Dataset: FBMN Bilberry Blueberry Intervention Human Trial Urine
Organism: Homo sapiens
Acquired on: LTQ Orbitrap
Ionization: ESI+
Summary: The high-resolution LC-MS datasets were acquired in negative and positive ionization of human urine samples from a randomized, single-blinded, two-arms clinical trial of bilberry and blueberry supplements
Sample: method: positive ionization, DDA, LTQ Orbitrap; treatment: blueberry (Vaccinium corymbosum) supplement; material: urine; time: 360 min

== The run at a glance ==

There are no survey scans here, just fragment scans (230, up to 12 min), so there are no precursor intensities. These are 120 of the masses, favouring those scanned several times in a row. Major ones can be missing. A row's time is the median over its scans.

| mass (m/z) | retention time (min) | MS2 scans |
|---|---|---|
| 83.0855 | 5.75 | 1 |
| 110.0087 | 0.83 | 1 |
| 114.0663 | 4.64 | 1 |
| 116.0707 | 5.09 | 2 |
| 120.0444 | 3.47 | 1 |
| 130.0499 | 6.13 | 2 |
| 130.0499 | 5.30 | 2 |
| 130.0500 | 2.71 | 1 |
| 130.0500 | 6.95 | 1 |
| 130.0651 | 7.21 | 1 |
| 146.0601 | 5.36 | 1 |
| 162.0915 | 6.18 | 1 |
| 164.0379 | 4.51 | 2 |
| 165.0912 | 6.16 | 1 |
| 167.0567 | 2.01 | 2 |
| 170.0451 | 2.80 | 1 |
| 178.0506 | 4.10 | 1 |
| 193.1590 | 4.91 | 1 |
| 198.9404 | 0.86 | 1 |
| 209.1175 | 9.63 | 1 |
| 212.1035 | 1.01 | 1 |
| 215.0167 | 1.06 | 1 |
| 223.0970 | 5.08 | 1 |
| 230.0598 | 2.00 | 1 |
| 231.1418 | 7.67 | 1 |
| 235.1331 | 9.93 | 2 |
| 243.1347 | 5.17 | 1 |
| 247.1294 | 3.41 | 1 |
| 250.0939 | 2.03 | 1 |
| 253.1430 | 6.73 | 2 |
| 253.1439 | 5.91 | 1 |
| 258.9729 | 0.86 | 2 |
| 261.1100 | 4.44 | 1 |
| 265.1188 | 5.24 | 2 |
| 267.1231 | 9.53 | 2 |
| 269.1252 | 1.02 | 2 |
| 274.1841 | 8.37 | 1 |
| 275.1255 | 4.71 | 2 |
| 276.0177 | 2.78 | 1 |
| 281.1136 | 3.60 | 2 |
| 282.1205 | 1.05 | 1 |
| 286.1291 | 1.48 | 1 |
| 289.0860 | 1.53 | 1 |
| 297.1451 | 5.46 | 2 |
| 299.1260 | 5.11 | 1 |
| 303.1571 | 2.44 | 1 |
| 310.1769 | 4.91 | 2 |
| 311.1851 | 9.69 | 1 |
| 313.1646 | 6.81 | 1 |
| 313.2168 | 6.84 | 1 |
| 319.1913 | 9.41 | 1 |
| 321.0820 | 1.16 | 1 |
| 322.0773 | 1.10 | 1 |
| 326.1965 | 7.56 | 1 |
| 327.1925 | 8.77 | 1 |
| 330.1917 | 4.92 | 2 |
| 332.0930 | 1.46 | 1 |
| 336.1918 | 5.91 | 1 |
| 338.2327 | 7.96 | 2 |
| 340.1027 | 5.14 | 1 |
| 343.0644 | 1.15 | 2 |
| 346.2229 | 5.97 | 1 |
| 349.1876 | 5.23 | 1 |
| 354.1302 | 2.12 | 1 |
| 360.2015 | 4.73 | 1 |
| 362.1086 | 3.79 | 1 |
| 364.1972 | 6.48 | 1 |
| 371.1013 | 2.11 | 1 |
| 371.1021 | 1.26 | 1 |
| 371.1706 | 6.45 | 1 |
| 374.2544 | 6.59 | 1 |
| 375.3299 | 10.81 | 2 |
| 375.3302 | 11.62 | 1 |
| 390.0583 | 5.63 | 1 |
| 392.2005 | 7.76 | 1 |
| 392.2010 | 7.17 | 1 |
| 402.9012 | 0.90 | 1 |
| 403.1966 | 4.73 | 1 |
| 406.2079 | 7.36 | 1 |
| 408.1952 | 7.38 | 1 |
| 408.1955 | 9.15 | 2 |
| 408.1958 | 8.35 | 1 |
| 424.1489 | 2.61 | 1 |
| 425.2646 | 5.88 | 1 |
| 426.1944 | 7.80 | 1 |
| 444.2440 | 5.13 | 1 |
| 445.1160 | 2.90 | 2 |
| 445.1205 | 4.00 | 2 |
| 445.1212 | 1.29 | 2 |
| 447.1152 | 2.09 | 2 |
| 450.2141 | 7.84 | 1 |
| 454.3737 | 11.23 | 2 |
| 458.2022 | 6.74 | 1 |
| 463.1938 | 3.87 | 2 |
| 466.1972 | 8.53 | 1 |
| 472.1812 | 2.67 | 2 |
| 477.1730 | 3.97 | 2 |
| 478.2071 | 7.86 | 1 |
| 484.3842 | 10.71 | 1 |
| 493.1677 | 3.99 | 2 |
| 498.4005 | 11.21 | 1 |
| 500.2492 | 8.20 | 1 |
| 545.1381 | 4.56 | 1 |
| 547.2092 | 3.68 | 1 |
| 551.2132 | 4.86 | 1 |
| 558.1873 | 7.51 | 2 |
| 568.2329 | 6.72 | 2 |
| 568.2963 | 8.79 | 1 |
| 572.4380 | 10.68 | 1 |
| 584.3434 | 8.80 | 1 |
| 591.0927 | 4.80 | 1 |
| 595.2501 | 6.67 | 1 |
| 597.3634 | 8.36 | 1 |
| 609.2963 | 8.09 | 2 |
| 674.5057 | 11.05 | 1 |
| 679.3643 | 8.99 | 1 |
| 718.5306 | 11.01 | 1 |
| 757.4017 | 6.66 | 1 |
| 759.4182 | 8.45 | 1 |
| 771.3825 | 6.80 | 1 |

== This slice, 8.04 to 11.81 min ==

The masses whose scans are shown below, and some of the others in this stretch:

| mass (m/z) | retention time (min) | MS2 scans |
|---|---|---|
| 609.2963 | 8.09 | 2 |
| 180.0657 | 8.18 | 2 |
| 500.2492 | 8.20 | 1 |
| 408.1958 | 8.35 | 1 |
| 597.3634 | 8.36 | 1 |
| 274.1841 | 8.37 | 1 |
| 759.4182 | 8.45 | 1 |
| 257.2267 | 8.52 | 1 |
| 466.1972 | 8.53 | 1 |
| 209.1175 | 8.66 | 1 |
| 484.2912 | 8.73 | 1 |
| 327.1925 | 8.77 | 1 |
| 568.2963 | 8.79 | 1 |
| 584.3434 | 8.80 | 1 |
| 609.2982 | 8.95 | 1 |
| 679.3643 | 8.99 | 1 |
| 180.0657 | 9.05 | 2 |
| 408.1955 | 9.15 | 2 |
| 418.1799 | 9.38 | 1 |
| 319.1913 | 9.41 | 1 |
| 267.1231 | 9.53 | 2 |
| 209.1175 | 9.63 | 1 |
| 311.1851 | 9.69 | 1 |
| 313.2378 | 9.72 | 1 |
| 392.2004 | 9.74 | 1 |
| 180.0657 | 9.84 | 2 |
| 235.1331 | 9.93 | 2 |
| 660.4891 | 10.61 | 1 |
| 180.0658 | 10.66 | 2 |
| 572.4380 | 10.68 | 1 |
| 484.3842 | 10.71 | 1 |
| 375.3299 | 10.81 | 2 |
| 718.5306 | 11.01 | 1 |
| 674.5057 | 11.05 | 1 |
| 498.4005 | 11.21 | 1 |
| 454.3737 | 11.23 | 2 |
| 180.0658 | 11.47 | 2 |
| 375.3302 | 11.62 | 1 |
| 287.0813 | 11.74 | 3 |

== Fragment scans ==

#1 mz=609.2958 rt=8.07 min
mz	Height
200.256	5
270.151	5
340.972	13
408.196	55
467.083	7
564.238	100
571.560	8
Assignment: Ion formula probably C37H41N2O6+. Likely class: Organooxygen compounds.
Peak formulas, by exact mass:
  408.196 C28H26NO2+
  564.238 C35H34NO6+ (C2H7N lost)

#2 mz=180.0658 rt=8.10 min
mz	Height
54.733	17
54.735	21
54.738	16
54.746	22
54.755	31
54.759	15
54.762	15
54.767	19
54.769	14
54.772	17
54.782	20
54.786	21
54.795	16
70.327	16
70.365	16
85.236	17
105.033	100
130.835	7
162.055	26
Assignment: Ion C9H10NO3+, likely [M+H]+ of C9H9NO3; structure open. Some main peaks are unassigned, so the spectrum may be mixed.

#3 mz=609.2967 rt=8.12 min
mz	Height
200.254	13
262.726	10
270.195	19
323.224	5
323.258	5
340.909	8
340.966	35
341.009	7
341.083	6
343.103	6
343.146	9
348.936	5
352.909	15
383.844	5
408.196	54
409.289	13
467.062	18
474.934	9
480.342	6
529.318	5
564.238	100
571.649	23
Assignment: Ion formula probably C37H41N2O6+. A better scan would help confirm this.
Peak formulas, by exact mass:
  343.146 C27H19+
  408.196 C28H26NO2+
  409.289 C31H37+
  564.238 C35H34NO6+ (C2H7N lost)

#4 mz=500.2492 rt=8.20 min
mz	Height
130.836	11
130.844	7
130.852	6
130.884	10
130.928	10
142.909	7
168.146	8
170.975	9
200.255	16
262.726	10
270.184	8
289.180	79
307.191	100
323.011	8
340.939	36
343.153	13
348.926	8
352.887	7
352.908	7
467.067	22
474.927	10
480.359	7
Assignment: Ion formula probably C24H38NO10+.

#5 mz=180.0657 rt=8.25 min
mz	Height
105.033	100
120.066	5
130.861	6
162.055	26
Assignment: Hippuric acid, O=C(O)CNC(=O)c1ccccc1; C9H9NO3, [M+H]+. No standard was run. Likely class: Benzene and substituted derivatives.
Chance of each structure for C9H9NO3 [M+H]+:
  91% Hippuric acid, O=C(O)CNC(=O)c1ccccc1
  9% something else
Peak formulas, by exact mass:
  105.033 C7H5O+ benzoyl
  162.055 C9H8NO2+ (H2O lost)

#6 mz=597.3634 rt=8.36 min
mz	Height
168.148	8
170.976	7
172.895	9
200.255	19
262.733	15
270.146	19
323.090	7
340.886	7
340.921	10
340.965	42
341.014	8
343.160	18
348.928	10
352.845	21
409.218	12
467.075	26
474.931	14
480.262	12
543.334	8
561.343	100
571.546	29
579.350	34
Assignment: Ion formula probably C32H53O10+. Some main peaks are unassigned, so the spectrum may be mixed.

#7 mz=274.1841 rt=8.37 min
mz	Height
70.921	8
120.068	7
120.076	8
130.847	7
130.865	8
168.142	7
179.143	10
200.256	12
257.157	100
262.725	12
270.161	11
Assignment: Ion formula probably C14H28NO2S+. A better scan would help confirm this.
Peak formulas, by exact mass:
  179.143 C12H19O+
  257.157 C14H25O2S+ (NH3 lost)

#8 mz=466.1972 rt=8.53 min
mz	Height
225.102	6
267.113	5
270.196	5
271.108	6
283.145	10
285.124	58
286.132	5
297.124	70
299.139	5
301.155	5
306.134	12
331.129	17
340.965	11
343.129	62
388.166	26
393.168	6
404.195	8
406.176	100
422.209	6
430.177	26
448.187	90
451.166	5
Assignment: Ion C25H28N3O6+, likely [M+H]+ of C25H27N3O6; structure open. Likely class: Tetrapyrroles and derivatives.
Chance of each structure for C25H27N3O6 [M+H]+:
  25% Uroerythrin, C=CC1=C(C)C(=O)N=C1C=c1[nH]c(=Cc2[nH]c(O)c(C)c2CCC(=O)O)c(CCC(=O)O)c1C
  23% C=CC1=C(C)C(=Cc2[nH]c(C=C3NC(=O)C(C)=C3CCC(=O)O)c(CCC(=O)O)c2C)NC1=O
  52% something else
Peak formulas, by exact mass:
  225.102 C14H13N2O+
  267.113 C16H15N2O2+ (C9H13NO4 lost)
  270.196 C17H24N3+ (C8H4O6 lost)
  297.124 C17H17N2O3+ (C8H11NO3 lost)
  299.139 C17H19N2O3+ (C8H9NO3 lost)
  301.155 C17H21N2O3+ (C8H7NO3 lost)
  306.134 C16H20NO5+ (C9H8N2O lost)
  331.129 C17H19N2O5+ (C8H9NO lost)
  343.129 C18H19N2O5+ (C7H9NO lost)
  393.168 C24H25O5+ (CH3N3O lost)
  404.195 C24H26N3O3+ (CH2O3 lost)
  406.176 C23H24N3O4+ (C2H4O2 lost)
  448.187 C25H26N3O5+ (H2O lost)

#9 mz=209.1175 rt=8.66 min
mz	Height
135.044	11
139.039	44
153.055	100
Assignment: Composition C12H17O3+; not identified further.
Peak formulas, by exact mass:
  135.044 C8H7O2+ (C4H10O lost)
  139.039 C7H7O3+ (C5H10 lost)
  153.055 C8H9O3+ (C4H8 lost)

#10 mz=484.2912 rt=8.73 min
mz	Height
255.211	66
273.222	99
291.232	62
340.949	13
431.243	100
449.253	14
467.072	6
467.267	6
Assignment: [M+NH4]+ of C25H38O8; a weak lead is Androsterone glucuronide, CC12CCC3C(CCC4CC(OC5OC(C(=O)O)C(O)C(O)C5O)CCC43C)C1CCC2=O or something close to it. Likely class: Steroids and steroid derivatives.
Peak formulas, by exact mass:
  255.211 C19H27+
  273.222 C19H29O+
  291.232 C19H31O2+ (C6H11NO6 lost)
  431.243 C25H35O6+ (2 H2O + NH3 lost)
  449.253 C25H37O7+ (H2O + NH3 lost)

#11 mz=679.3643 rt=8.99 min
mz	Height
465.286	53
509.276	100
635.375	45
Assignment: Ion formula probably C36H51N6O5S+.

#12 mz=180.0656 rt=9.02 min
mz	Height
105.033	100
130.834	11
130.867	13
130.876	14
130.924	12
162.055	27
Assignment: Ion C9H10NO3+, likely [M+H]+ of C9H9NO3; structure open.
Chance of each structure for C9H9NO3 [M+H]+:
  10% Hippuric acid, O=C(O)CNC(=O)c1ccccc1
  90% something else
Peak formulas, by exact mass:
  105.033 C7H5O+ (C2H5NO2 lost)
  162.055 C9H8NO2+ (H2O lost)

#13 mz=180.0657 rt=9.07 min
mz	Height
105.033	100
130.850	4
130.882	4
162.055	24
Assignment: Ion formula probably C9H10NO3+.
Peak formulas, by exact mass:
  105.033 C7H5O+ (C2H5NO2 lost)
  162.055 C9H8NO2+ (H2O lost)

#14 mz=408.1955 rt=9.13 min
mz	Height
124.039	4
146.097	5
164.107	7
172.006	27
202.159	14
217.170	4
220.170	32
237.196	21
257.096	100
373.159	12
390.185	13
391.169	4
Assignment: Neutral losses: H2O to 390.185, H2O + NH3 to 373.159. No formula scored well. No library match.

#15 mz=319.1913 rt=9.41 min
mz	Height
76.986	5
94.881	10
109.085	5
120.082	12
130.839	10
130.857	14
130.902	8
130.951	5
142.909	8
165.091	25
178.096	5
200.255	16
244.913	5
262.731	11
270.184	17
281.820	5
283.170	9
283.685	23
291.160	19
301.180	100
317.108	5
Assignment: Neutral losses: H2O to 301.180, C2H4 to 291.160. No formula scored well. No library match.

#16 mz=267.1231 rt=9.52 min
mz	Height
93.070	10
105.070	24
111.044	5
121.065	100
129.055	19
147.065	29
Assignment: Composition C14H19O5+; not identified further.
Peak formulas, by exact mass:
  93.070 C7H9+ (C7H10O5 lost)
  105.070 C8H9+ (C6H10O5 lost)
  111.044 C6H7O2+ (C8H12O3 lost)
  121.065 C8H9O+ (C6H10O4 lost)
  129.055 C6H9O3+ (C8H10O2 lost)
  147.065 C6H11O4+ (C8H8O lost)

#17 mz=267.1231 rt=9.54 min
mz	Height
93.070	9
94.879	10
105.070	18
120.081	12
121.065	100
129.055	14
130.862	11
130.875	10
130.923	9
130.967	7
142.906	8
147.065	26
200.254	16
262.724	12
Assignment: Neutral losses: C6H10O4 to 121.065, C6H10O5 to 105.070. Formula candidates: C14H19O5+, score 0.46. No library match.

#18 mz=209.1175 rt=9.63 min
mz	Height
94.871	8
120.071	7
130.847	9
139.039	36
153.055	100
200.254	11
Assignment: Ion C12H17O3+, likely [M+H]+ of C12H16O3; structure open.
Peak formulas, by exact mass:
  139.039 C7H7O3+ (C5H10 lost)
  153.055 C8H9O3+ (C4H8 lost)

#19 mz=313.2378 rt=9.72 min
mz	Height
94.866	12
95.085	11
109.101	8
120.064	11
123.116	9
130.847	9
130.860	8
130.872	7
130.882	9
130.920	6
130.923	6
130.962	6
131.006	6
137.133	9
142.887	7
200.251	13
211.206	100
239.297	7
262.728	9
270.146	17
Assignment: Composition C18H33O4+; not identified further. A better scan would help confirm this.
Peak formulas, by exact mass:
  95.085 C7H11+
  109.101 C8H13+
  123.116 C9H15+ (C9H18O4 lost)
  137.133 C10H17+ (C8H16O4 lost)
  211.206 C14H27O+ (C4H6O3 lost)

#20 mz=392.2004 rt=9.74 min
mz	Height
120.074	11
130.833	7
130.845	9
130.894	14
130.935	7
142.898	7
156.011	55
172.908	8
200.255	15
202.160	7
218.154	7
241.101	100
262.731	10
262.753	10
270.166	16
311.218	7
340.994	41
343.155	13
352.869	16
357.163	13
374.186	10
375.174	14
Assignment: Ion formula probably C20H30N3O3S+. Likely class: Benzene and substituted derivatives.
Chance of each structure for C20H29N3O3S [M+H]+:
  38% CC(C)CN(CC(O)C(N)Cc1ccccc1)S(=O)(=O)c1ccc(N)cc1
  3% CC(C)CN(CCC(N)Cc1ccc(O)cc1)S(=O)(=O)c1ccc(N)cc1 (in silico)
  59% something else
Peak formulas, by exact mass:
  156.011 C6H6NO2S+
  218.154 C14H20NO+ (C6H10N2O2S lost)
  241.101 C11H17N2O2S+ (C9H13NO lost)
  357.163 C20H25N2O2S+ (H2O + NH3 lost)
  375.174 C20H27N2O3S+ (NH3 lost)

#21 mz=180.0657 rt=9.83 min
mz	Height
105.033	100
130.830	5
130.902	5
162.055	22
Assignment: Ion formula probably C9H10NO3+.
Peak formulas, by exact mass:
  105.033 C7H5O+ (C2H5NO2 lost)
  162.055 C9H8NO2+ (H2O lost)

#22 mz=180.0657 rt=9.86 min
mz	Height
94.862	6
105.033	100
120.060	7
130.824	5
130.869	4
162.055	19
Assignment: [M+H]+ of C9H9NO3, probably Hippuric acid, O=C(O)CNC(=O)c1ccccc1. Likely class: Benzene and substituted derivatives.
Chance of each structure for C9H9NO3 [M+H]+:
  89% Hippuric acid, O=C(O)CNC(=O)c1ccccc1
  11% something else
Peak formulas, by exact mass:
  105.033 C7H5O+ benzoyl
  162.055 C9H8NO2+ (H2O lost)

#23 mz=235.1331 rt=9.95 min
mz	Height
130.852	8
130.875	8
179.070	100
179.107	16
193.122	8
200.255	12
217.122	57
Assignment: Composition C14H19O3+; not identified further.
Peak formulas, by exact mass:
  179.070 C10H11O3+ (C4H8 lost)
  179.107 C11H15O2+ (C3H4O lost)
  193.122 C12H17O2+ (C2H2O lost)
  217.122 C14H17O2+ (H2O lost)

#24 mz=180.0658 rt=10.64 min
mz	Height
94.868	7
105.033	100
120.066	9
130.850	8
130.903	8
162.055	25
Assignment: [M+H]+ of C9H9NO3; a weak lead is Hippuric acid, O=C(O)CNC(=O)c1ccccc1 or something close to it. Likely class: Benzene and substituted derivatives.
Chance of each structure for C9H9NO3 [M+H]+:
  39% Hippuric acid, O=C(O)CNC(=O)c1ccccc1
  61% something else
Peak formulas, by exact mass:
  105.033 C7H5O+ (C2H5NO2 lost)
  162.055 C9H8NO2+ (H2O lost)

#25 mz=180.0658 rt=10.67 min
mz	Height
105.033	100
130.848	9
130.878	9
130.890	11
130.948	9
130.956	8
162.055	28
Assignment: Ion formula probably C9H10NO3+.
Peak formulas, by exact mass:
  105.033 C7H5O+ (C2H5NO2 lost)
  162.055 C9H8NO2+ (H2O lost)

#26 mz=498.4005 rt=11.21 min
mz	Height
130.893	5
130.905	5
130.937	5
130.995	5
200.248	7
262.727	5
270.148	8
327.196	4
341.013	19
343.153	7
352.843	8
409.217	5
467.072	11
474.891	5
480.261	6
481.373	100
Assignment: Neutral losses: NH3 to 481.373. No formula scored well. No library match.

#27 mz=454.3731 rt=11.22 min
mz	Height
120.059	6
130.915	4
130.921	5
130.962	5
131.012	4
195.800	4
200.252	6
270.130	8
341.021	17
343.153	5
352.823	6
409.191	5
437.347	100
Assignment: No formula scored well. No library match.

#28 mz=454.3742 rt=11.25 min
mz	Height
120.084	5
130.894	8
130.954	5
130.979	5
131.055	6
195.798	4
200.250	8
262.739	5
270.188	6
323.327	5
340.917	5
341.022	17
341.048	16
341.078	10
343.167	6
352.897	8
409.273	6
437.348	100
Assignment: Neutral losses: NH3 to 437.348. No formula scored well. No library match.

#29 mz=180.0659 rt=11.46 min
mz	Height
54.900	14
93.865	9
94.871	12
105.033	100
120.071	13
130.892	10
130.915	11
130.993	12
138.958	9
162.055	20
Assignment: [M+H]+ of C9H9NO3; a weak lead is Hippuric acid, O=C(O)CNC(=O)c1ccccc1 or something close to it. Likely class: Benzene and substituted derivatives.
Chance of each structure for C9H9NO3 [M+H]+:
  37% Hippuric acid, O=C(O)CNC(=O)c1ccccc1
  63% something else
Peak formulas, by exact mass:
  105.033 C7H5O+ (C2H5NO2 lost)
  162.055 C9H8NO2+ (H2O lost)

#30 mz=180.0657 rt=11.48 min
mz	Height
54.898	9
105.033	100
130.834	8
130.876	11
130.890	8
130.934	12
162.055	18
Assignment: [M+H]+ of C9H9NO3; a weak lead is Hippuric acid, O=C(O)CNC(=O)c1ccccc1 or something close to it.
Chance of each structure for C9H9NO3 [M+H]+:
  38% Hippuric acid, O=C(O)CNC(=O)c1ccccc1
  62% something else
Peak formulas, by exact mass:
  105.033 C7H5O+ (C2H5NO2 lost)
  162.055 C9H8NO2+ (H2O lost)

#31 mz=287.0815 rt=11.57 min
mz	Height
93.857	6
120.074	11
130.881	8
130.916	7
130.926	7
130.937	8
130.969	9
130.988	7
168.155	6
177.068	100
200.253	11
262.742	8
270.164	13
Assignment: Ion formula probably C9H21O6P2+. A better scan would help confirm this.
Chance of each structure for C9H20O6P2 [M+H]+:
  27% CCC1(COP(C)(=O)OC)COP(C)(=O)OC1
  73% something else
Peak formulas, by exact mass:
  130.988 C4H4O3P+
  177.068 C7H14O3P+ (C2H7O3P lost)

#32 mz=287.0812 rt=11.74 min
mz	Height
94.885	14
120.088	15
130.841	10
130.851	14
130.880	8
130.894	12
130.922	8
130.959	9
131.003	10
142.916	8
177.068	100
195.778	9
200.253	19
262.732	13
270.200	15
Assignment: Ion formula probably C9H21O6P2+. A better scan would help confirm this. Some main peaks are unassigned, so the spectrum may be mixed.

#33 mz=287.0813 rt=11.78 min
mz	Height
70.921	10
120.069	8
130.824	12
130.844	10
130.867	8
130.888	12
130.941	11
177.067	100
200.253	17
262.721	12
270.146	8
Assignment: Ion formula probably C9H21O6P2+. A better scan would help confirm this.
Chance of each structure for C9H20O6P2 [M+H]+:
  29% CCC1(COP(C)(=O)OC)COP(C)(=O)OC1
  71% something else
Peak formulas, by exact mass:
  177.067 C7H14O3P+ (C2H7O3P lost)

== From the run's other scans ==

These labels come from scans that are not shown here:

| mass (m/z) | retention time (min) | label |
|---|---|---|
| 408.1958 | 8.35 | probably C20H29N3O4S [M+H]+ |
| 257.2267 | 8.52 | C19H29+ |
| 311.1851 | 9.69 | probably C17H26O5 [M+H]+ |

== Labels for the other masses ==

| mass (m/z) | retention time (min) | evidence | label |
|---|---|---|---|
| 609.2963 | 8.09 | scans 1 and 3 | tentatively C37H41N2O6+ |
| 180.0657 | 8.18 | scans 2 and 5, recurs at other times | Hippuric acid, C9H9NO3 [M+H]+ (perhaps background, or a peak's tail) |
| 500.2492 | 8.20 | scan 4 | tentatively C24H38NO10+ |
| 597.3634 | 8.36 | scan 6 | tentatively C32H53O10+ (the spectrum may be mixed) |
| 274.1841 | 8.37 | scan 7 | tentatively C14H28NO2S+ |
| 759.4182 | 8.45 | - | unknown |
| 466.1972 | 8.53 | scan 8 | probably C25H27N3O6 [M+H]+ |
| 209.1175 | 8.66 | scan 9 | C12H17O3+ |
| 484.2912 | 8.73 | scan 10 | tentatively Androsterone glucuronide or an isomer, C25H38O8 [M+NH4]+ |
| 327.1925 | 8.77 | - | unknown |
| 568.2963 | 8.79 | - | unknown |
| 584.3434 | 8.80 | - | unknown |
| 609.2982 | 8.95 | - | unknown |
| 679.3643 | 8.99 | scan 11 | tentatively C36H51N6O5S+ |
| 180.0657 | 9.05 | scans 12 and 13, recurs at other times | probably C9H9NO3 [M+H]+ (perhaps background, or a peak's tail) |
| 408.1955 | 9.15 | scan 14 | unknown |
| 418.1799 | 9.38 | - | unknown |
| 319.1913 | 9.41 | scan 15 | unknown |
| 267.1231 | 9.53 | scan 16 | C14H19O5+ |
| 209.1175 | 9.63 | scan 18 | probably C12H16O3 [M+H]+ |
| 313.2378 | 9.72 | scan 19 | probably C18H33O4+ |
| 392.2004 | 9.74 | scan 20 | tentatively C20H30N3O3S+ |
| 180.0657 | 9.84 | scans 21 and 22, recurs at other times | likely Hippuric acid, C9H9NO3 [M+H]+ (perhaps background, or a peak's tail) |
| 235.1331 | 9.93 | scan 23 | C14H19O3+ |
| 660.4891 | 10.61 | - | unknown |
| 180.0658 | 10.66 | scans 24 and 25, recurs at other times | tentatively Hippuric acid or an isomer, C9H9NO3 [M+H]+ (perhaps background, or a peak's tail) |
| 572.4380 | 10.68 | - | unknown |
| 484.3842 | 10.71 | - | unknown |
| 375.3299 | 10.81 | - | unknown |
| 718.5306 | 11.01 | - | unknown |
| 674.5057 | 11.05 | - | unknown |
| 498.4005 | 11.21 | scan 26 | unknown |
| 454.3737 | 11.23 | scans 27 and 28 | unknown |
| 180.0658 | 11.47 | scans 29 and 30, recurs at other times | tentatively Hippuric acid or an isomer, C9H9NO3 [M+H]+ (perhaps background, or a peak's tail) |
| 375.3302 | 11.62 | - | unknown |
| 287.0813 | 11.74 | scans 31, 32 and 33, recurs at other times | tentatively C9H21O6P2+ (perhaps background, or a peak's tail) |